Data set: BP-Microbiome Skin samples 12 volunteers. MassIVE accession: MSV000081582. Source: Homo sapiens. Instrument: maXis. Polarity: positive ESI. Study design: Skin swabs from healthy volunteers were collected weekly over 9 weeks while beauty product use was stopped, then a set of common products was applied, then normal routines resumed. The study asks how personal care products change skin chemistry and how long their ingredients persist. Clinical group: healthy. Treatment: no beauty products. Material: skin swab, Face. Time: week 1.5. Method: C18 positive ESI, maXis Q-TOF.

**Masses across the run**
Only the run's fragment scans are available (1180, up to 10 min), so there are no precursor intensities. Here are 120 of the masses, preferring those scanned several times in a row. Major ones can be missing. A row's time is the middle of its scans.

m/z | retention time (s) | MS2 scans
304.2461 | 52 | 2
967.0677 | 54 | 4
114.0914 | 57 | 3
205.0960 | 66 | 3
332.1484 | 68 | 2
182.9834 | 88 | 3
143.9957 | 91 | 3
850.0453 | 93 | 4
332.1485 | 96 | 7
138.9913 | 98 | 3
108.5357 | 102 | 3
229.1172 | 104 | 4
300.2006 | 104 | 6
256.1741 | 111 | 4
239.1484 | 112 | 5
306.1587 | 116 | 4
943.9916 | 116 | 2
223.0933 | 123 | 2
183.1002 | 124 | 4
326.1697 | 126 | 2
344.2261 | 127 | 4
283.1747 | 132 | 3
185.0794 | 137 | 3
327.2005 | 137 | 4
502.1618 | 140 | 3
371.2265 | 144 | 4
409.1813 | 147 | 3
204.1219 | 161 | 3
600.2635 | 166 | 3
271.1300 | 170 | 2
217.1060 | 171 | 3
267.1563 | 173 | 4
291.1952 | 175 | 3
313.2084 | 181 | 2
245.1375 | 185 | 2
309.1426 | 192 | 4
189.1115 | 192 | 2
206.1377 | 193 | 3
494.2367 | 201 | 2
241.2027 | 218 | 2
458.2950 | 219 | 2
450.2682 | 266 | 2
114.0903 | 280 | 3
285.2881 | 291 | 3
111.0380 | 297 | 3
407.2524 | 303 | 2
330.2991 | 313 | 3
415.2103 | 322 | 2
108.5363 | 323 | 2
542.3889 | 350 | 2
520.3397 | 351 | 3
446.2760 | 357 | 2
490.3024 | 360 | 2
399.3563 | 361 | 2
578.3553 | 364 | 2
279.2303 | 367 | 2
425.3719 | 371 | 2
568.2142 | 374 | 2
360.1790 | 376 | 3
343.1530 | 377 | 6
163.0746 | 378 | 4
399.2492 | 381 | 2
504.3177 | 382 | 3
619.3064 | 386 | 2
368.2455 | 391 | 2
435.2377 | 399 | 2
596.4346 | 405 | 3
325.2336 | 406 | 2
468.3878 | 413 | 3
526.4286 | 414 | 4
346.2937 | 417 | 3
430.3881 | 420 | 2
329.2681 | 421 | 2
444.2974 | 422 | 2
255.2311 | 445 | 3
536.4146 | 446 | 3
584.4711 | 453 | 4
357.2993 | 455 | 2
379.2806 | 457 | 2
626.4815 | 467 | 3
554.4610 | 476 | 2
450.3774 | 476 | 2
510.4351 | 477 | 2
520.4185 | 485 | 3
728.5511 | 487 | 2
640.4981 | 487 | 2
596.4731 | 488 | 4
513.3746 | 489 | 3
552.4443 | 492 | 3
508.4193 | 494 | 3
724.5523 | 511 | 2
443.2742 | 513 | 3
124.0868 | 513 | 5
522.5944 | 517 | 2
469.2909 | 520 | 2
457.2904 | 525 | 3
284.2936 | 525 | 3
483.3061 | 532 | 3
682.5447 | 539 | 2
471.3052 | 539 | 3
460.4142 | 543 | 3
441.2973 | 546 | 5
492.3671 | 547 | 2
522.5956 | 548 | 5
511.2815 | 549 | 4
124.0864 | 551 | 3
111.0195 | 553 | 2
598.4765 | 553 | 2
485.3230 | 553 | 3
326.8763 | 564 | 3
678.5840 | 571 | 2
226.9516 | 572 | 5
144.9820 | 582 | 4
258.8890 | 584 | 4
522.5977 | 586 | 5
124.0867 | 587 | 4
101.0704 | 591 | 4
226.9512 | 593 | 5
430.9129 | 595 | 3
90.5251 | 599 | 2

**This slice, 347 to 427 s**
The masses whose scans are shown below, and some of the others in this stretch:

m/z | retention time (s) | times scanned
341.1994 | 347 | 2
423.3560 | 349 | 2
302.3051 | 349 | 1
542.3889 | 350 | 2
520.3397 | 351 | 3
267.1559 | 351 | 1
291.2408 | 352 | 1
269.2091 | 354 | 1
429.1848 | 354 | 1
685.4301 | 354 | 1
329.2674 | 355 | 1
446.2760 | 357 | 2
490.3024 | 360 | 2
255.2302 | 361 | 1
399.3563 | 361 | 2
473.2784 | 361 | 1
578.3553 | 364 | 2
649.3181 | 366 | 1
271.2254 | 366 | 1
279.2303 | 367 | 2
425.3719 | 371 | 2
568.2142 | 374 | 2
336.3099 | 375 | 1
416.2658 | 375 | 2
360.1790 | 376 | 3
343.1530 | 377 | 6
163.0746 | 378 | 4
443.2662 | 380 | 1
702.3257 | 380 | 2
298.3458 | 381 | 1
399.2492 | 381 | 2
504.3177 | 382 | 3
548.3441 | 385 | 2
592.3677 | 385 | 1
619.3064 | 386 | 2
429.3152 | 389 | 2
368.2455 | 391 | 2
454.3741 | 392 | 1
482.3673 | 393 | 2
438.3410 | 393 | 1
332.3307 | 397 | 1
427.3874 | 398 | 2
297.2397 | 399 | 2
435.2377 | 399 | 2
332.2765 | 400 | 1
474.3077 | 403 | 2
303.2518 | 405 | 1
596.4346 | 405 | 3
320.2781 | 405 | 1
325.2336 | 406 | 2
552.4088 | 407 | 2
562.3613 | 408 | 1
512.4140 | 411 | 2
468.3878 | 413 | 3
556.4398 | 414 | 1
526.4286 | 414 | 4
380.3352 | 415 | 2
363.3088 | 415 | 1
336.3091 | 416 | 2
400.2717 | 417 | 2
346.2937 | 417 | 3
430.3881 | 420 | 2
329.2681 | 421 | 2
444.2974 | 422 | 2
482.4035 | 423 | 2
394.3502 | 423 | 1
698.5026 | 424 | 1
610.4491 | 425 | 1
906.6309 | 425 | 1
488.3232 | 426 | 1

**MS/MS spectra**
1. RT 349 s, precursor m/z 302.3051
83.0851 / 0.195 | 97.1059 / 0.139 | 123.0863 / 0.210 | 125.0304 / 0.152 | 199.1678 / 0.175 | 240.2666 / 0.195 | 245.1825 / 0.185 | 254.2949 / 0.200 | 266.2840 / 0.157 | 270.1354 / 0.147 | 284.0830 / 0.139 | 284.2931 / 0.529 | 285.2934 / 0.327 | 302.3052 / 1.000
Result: Tentative composition C18H40NO2+. Some main peaks are unassigned, so the spectrum may be mixed.

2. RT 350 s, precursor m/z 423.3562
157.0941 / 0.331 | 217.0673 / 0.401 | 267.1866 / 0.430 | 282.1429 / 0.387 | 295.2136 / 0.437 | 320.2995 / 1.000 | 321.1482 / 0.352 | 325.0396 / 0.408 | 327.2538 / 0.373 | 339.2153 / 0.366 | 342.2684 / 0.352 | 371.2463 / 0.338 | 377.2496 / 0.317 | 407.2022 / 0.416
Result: Tentative composition C25H47N2O3+. This scan alone may not settle the call. Some main peaks are unassigned, so the spectrum may be mixed.

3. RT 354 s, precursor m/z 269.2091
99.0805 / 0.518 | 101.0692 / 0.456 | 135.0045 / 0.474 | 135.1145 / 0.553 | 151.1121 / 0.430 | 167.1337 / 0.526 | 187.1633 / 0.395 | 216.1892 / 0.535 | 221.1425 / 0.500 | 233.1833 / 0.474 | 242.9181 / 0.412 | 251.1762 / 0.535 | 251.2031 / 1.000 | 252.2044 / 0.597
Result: Ion formula C16H29O3+; adduct and structure open. This scan alone may not settle the call. Some main peaks are unassigned, so the spectrum may be mixed.

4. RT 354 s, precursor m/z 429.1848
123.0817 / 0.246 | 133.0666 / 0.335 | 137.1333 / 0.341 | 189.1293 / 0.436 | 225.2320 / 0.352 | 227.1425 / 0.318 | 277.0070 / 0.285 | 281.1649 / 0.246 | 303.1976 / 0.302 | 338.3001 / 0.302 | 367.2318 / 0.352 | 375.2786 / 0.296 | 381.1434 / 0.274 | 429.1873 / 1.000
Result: Fragments with one fitting formula: 137.1333 C10H17+, 123.0817 C8H11O+.

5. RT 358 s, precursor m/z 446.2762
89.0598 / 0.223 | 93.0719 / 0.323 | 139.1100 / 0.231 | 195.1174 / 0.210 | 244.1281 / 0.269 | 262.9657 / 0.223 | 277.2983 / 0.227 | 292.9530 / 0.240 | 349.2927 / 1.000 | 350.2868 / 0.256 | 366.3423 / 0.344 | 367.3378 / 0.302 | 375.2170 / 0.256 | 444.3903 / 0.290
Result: Tentative composition C19H44NO8S+. This scan alone may not settle the call. Some main peaks are unassigned, so the spectrum may be mixed.

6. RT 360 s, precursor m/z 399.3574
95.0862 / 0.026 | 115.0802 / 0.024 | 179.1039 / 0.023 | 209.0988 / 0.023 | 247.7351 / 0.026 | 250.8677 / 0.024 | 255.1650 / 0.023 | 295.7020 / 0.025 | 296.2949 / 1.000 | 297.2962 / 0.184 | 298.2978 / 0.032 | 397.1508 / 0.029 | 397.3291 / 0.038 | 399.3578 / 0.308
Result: Likely pendecamaine, CCCCCCCCCCCCCCCC(=O)NCCC[N+](C)(C)CC(=O)[O-] or a close isomer (C23H46N2O3, [M+H]+). Class: Carboxylic acids and derivatives.
Peak formulas, by exact mass: 296.2949 C19H38NO+ | 399.3578 C23H47N2O3+ (precursor)

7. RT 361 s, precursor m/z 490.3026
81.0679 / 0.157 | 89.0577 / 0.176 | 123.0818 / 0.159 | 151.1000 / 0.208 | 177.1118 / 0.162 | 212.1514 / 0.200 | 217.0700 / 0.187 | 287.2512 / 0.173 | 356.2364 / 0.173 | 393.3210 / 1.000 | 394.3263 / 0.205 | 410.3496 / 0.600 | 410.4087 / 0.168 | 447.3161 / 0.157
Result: Ion formula C21H48NO9S+; adduct and structure open. This scan alone may not settle the call.

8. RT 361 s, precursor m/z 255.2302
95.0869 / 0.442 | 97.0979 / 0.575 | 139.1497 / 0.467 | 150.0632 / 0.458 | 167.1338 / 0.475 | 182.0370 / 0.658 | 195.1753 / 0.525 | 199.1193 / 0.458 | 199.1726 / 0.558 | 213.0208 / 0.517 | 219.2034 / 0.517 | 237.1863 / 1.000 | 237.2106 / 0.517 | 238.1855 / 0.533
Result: Tentative composition C16H31O2+. This scan alone may not settle the call. Some main peaks are unassigned, so the spectrum may be mixed.

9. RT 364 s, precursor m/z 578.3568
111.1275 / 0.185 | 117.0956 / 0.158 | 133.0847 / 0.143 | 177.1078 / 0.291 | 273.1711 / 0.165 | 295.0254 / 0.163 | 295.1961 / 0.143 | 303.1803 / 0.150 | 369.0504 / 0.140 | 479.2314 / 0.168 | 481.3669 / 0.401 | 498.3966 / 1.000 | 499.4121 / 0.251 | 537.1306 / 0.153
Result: Tentative composition C25H56NO11S+. This scan alone may not settle the call.

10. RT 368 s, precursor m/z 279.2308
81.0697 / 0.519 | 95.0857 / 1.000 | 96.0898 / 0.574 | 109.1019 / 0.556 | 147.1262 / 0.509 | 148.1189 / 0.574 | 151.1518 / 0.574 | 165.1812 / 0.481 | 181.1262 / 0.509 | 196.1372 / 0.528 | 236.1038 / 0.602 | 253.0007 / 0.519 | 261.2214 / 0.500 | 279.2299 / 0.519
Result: Tentative composition C18H31O2+. Some main peaks are unassigned, so the spectrum may be mixed.

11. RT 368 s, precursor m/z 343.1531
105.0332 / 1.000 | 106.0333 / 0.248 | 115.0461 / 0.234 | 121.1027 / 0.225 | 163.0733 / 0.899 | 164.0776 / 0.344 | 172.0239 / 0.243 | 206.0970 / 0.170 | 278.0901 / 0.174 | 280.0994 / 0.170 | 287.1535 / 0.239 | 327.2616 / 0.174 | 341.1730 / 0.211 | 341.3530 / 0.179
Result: Likely Di(propylene glycol) dibenzoate, CC(COCC(C)OC(=O)c1ccccc1)OC(=O)c1ccccc1 or a close isomer (C20H22O5, [M+H]+). Some main peaks are unassigned, so the spectrum may be mixed.

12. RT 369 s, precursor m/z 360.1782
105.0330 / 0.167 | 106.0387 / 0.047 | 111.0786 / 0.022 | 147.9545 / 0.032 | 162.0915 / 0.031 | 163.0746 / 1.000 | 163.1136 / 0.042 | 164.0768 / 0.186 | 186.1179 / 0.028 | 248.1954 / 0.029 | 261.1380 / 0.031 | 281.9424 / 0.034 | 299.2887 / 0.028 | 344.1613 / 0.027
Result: Comes out with scan 11, and the two masses fit one molecule, C20H22O5, as [M+H]+ there and [M+NH4]+ here. That would make the ion C20H26NO5+.
Peak formulas, by exact mass: 105.0330 C7H5O+ | 163.0746 C10H11O2+

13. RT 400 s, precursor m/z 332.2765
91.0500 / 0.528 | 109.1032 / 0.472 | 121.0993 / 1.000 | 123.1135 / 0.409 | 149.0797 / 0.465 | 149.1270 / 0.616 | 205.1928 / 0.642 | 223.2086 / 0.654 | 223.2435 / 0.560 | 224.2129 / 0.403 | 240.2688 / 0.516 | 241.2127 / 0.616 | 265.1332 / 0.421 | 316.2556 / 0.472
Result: Tentative composition C18H38NO4+. This scan alone may not settle the call. Some main peaks are unassigned, so the spectrum may be mixed.

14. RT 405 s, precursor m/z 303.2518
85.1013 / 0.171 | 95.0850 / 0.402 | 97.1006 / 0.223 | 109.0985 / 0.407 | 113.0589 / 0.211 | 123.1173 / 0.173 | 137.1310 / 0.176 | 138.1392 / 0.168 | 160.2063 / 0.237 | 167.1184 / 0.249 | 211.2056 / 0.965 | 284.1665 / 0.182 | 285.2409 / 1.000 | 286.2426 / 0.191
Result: Tentatively the lipid MG 14:0 (C17H34O4, [M+H]+).
Peak formulas, by exact mass: 85.1013 C6H13+ | 95.0850 C7H11+ | 97.1006 C7H13+ | 113.0589 C6H9O2+ | 123.1173 C9H15+ | 137.1310 C10H17+ | 211.2056 C14H27O+ (loss of C3H8O3) | 285.2409 C17H33O3+ (loss of H2O)

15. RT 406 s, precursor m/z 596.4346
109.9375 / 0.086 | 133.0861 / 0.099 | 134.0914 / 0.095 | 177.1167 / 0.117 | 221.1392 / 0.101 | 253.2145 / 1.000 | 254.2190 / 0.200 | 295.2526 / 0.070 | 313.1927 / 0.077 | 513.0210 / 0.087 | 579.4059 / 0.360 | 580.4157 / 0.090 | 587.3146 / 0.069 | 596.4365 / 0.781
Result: Neutral losses: NH3 to 579.4059.

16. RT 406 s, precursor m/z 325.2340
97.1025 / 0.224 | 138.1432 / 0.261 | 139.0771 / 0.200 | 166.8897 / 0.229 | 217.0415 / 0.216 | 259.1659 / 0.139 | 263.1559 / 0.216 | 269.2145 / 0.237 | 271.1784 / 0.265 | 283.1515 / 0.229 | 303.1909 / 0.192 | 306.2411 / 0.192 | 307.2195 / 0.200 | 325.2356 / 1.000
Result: Elutes with scan 14, and together they fit one molecule, C17H34O4, as [M+H]+ there and [M+Na]+ here. That would make the ion C17H34NaO4+.

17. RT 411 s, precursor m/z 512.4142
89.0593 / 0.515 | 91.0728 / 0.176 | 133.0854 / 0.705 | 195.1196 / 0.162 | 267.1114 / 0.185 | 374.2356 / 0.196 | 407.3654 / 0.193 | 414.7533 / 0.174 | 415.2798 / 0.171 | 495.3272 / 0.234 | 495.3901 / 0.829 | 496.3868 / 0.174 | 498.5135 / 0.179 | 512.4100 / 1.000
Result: Tentative composition C26H58NO8+.

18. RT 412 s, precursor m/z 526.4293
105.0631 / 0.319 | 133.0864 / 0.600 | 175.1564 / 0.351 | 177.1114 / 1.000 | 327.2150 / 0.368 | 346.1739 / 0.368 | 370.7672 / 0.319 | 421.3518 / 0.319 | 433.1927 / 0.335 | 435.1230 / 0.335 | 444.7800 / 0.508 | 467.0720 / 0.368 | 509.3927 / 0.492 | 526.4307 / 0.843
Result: Tentative composition C27H60NO8+. This scan alone may not settle the call. Some main peaks are unassigned, so the spectrum may be mixed.

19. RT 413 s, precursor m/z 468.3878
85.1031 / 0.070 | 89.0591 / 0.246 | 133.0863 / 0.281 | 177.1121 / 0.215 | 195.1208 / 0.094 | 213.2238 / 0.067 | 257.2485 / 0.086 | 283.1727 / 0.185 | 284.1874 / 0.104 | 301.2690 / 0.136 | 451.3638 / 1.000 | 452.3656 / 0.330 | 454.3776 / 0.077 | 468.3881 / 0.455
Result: Tentatively Hexaethylene glycol monododecyl ether, CCCCCCCCCCCCOCCOCCOCCOCCOCCOCCO or a related isomer (C24H50O7, [M+NH4]+).
Peak formulas, by exact mass: 195.1208 C8H19O5+ | 257.2485 C16H33O2+ | 283.1727 C12H27O7+ | 451.3638 C24H51O7+ (loss of NH3) | 468.3881 C24H54NO7+ (precursor)

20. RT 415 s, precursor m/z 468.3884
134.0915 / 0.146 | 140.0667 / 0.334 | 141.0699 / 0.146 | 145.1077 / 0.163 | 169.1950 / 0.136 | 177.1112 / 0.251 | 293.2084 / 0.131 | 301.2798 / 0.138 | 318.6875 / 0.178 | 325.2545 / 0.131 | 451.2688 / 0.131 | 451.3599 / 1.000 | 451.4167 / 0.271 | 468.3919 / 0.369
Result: Tentative composition C24H54NO7+. This scan alone may not settle the call.

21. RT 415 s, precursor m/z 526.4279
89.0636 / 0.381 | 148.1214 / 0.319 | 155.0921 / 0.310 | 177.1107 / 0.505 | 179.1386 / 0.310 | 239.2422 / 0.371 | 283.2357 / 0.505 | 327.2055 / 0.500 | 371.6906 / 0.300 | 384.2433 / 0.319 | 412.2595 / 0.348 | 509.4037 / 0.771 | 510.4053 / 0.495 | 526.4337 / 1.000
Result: Tentative composition C27H60NO8+. This scan alone may not settle the call. Some main peaks are unassigned, so the spectrum may be mixed.

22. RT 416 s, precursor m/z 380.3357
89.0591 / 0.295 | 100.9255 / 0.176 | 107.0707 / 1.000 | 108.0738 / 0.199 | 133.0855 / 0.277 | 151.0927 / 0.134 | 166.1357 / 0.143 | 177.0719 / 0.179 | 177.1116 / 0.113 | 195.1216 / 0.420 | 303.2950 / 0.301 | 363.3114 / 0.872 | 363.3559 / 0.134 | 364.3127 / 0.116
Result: Likely 3,6,9,12-Tetraoxatetracosan-1-ol, CCCCCCCCCCCCOCCOCCOCCOCCO or a close isomer (C20H42O5, [M+NH4]+).
Peak formulas, by exact mass: 107.0707 C4H11O3+ | 195.1216 C8H19O5+ | 363.3114 C20H43O5+ (loss of NH3)

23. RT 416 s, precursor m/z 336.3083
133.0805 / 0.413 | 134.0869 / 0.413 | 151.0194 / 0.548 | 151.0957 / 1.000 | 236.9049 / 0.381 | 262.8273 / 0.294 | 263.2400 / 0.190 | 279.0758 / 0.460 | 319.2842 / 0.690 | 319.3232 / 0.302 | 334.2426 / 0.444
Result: Tentative composition C18H42NO4+. This scan alone may not settle the call. Some main peaks are unassigned, so the spectrum may be mixed.

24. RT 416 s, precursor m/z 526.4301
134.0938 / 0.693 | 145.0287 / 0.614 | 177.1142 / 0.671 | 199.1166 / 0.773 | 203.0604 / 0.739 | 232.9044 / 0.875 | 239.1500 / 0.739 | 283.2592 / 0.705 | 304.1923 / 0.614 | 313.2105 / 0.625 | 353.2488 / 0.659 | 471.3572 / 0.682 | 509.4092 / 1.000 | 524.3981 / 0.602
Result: Tentative composition C27H60NO8+. This scan alone may not settle the call. Some main peaks are unassigned, so the spectrum may be mixed.

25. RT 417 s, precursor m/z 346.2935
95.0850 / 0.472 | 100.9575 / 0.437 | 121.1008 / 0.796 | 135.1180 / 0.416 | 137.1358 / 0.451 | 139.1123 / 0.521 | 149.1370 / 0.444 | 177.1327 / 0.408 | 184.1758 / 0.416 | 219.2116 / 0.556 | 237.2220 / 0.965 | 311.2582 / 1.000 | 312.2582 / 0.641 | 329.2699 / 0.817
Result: Tentative composition C19H40NO4+. This scan alone may not settle the call. Some main peaks are unassigned, so the spectrum may be mixed.

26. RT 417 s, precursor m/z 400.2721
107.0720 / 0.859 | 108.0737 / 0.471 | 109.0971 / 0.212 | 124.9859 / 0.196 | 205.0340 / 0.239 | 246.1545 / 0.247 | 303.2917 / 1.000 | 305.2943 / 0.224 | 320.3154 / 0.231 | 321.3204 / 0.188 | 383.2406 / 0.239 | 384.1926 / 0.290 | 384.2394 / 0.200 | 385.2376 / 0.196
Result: Tentative composition C18H42NO6S+. This scan alone may not settle the call.

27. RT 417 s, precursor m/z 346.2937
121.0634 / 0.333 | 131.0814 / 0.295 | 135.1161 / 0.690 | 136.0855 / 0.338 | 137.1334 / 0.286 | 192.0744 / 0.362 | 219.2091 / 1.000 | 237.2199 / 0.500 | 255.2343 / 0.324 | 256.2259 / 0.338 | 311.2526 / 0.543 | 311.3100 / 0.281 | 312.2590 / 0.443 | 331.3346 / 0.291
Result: Ion formula C19H40NO4+; adduct and structure open. This scan alone may not settle the call.

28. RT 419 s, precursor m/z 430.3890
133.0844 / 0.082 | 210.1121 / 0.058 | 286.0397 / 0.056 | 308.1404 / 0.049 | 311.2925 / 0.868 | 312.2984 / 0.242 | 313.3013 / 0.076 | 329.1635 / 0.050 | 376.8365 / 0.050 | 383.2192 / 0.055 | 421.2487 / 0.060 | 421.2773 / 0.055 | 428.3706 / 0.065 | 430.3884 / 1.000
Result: Tentative composition C25H52NO4+.
Peak formulas, by exact mass: 311.2925 C20H39O2+ | 430.3884 C25H52NO4+ (precursor)

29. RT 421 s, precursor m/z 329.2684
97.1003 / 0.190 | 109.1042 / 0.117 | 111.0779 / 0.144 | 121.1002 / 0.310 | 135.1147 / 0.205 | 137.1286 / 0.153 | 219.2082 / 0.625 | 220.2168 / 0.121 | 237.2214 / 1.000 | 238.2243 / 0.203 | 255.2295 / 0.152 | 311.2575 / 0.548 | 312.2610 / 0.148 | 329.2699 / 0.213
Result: Likely the lipid MG 16:1 (C19H36O4, [M+H]+). This scan alone may not settle the call.
Peak formulas, by exact mass: 97.1003 C7H13+ | 121.1002 C9H13+ | 237.2214 C16H29O+ (loss of C3H8O3) | 255.2295 C16H31O2+ (loss of C3H6O2) | 311.2575 C19H35O3+ (loss of H2O) | 329.2699 C19H37O4+ (precursor)

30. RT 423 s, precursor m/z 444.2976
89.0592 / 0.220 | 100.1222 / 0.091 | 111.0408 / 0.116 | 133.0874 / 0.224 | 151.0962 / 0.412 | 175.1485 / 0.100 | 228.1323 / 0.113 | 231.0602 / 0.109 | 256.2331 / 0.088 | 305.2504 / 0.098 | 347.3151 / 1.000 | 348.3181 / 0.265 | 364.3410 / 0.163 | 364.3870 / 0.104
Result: Ion formula C20H46NO7S+; adduct and structure open. This scan alone may not settle the call.
Peak formulas, by exact mass: 89.0592 C4H9O2+ | 151.0962 C6H15O4+ | 175.1485 C13H19+ | 305.2504 C17H37O2S+ | 347.3151 C20H43O4+ (loss of H3NO3S)

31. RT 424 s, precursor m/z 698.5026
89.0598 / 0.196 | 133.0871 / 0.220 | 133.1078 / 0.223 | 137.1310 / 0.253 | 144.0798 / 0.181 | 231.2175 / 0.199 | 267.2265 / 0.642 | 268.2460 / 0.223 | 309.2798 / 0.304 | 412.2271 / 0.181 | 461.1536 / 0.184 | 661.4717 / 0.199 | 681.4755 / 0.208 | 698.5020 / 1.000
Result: Neutral losses: NH3 to 681.4755. Fragments with one fitting formula: 89.0598 C4H9O2+.

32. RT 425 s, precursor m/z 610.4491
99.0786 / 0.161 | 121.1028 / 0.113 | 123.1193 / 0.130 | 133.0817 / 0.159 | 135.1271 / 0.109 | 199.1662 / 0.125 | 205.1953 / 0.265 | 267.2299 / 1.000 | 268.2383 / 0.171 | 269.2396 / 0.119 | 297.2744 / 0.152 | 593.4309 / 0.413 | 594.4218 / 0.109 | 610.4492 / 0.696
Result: No annotation.

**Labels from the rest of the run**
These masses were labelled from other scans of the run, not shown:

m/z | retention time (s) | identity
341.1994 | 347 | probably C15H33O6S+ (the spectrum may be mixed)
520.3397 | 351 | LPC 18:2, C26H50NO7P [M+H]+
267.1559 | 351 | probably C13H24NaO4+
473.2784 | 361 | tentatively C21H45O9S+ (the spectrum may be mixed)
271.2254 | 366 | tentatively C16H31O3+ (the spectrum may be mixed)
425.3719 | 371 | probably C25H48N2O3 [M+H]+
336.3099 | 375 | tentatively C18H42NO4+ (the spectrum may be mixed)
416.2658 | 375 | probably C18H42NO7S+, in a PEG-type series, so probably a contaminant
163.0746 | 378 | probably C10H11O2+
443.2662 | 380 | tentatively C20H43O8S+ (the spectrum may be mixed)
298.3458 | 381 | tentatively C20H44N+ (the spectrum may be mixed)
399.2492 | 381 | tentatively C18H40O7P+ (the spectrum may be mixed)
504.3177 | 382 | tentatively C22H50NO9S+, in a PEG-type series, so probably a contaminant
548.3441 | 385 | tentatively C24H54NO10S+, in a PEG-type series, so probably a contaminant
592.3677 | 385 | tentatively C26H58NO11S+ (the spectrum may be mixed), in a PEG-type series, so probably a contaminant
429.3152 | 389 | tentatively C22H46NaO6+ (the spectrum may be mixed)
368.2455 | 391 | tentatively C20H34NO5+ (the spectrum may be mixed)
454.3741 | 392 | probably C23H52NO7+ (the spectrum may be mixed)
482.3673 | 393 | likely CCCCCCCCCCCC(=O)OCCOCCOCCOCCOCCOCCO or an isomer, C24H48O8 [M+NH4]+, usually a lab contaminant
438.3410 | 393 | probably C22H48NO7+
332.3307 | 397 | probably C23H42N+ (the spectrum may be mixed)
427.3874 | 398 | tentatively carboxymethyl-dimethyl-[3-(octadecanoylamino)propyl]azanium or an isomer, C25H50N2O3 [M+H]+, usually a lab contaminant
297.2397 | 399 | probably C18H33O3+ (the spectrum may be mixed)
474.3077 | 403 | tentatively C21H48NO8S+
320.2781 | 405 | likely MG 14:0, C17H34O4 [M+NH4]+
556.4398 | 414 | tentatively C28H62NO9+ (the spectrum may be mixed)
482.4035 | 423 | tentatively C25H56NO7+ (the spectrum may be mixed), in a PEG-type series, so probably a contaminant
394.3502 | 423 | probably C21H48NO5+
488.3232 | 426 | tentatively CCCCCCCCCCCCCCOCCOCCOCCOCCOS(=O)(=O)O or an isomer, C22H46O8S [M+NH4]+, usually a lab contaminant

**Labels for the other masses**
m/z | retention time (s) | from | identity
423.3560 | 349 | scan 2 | tentatively C25H47N2O3+ (the spectrum may be mixed)
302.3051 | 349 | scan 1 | tentatively C18H40NO2+ (the spectrum may be mixed)
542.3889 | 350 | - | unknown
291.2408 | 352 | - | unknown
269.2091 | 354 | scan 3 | probably C16H29O3+ (the spectrum may be mixed)
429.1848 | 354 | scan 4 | unknown
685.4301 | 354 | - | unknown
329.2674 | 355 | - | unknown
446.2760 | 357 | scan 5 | tentatively C19H44NO8S+ (the spectrum may be mixed)
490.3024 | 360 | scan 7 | probably C21H48NO9S+
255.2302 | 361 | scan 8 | tentatively C16H31O2+ (the spectrum may be mixed)
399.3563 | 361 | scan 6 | likely pendecamaine or an isomer, C23H46N2O3 [M+H]+, usually a lab contaminant
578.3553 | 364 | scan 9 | tentatively C25H56NO11S+
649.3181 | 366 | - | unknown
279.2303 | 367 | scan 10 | tentatively C18H31O2+ (the spectrum may be mixed)
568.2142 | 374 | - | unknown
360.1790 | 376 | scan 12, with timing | probably [M+NH4]+ of the molecule that gives 343.1530 (likely Di(propylene glycol) dibenzoate or an isomer), usually a lab contaminant
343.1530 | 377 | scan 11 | likely Di(propylene glycol) dibenzoate or an isomer, C20H22O5 [M+H]+ (the spectrum may be mixed), usually a lab contaminant
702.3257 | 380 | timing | probably [2M+NH4]+ of the molecule that gives 343.1530 (likely Di(propylene glycol) dibenzoate or an isomer), usually a lab contaminant
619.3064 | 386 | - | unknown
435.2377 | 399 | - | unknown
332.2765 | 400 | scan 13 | tentatively C18H38NO4+ (the spectrum may be mixed)
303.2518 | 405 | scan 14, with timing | probably [M+H]+ of the molecule that gives 320.2781 (likely MG 14:0)
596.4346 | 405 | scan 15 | unknown
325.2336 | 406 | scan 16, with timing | probably [M+Na]+ of the molecule that gives 320.2781 (likely MG 14:0)
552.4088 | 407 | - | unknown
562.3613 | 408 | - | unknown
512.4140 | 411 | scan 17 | tentatively C26H58NO8+
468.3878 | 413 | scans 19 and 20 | tentatively Hexaethylene glycol monododecyl ether or an isomer, C24H50O7 [M+NH4]+, usually a lab contaminant
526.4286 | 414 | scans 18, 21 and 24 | tentatively C27H60NO8+ (the spectrum may be mixed), in a PEG-type series, so probably a contaminant
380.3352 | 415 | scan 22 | likely 3,6,9,12-Tetraoxatetracosan-1-ol or an isomer, C20H42O5 [M+NH4]+, usually a lab contaminant
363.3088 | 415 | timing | probably [M+H]+ of the molecule that gives 380.3352 (likely 3,6,9,12-Tetraoxatetracosan-1-ol or an isomer), usually a lab contaminant
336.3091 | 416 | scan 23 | tentatively C18H42NO4+ (the spectrum may be mixed)
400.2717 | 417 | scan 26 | tentatively C18H42NO6S+, in a PEG-type series, so probably a contaminant
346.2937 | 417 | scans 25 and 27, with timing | probably [M+NH4]+ of the molecule that gives 329.2681 (likely MG 16:1)
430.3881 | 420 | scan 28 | tentatively C25H52NO4+
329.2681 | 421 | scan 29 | likely MG 16:1, C19H36O4 [M+H]+
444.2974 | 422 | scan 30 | probably C20H46NO7S+, in a PEG-type series, so probably a contaminant
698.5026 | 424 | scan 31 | unknown
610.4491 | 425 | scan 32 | unknown
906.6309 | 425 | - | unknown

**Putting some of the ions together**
- At 377 s, 3 masses probably come from one molecule, likely Di(propylene glycol) dibenzoate or an isomer (C20H22O5), usually a lab contaminant: 343.1530 [M+H]+, 360.1790 [M+NH4]+ and 702.3257 [2M+NH4]+.
- At 405 s, 3 masses probably come from one molecule, likely MG 14:0 (C17H34O4): 320.2781 [M+NH4]+, 303.2518 [M+H]+ and 325.2336 [M+Na]+.
- At 415 s, 2 masses probably come from one molecule, likely 3,6,9,12-Tetraoxatetracosan-1-ol or an isomer (C20H42O5), usually a lab contaminant: 380.3352 [M+NH4]+ and 363.3088 [M+H]+.
- At 421 s, 2 masses probably come from one molecule, likely MG 16:1 (C19H36O4): 329.2681 [M+H]+ and 346.2937 [M+NH4]+.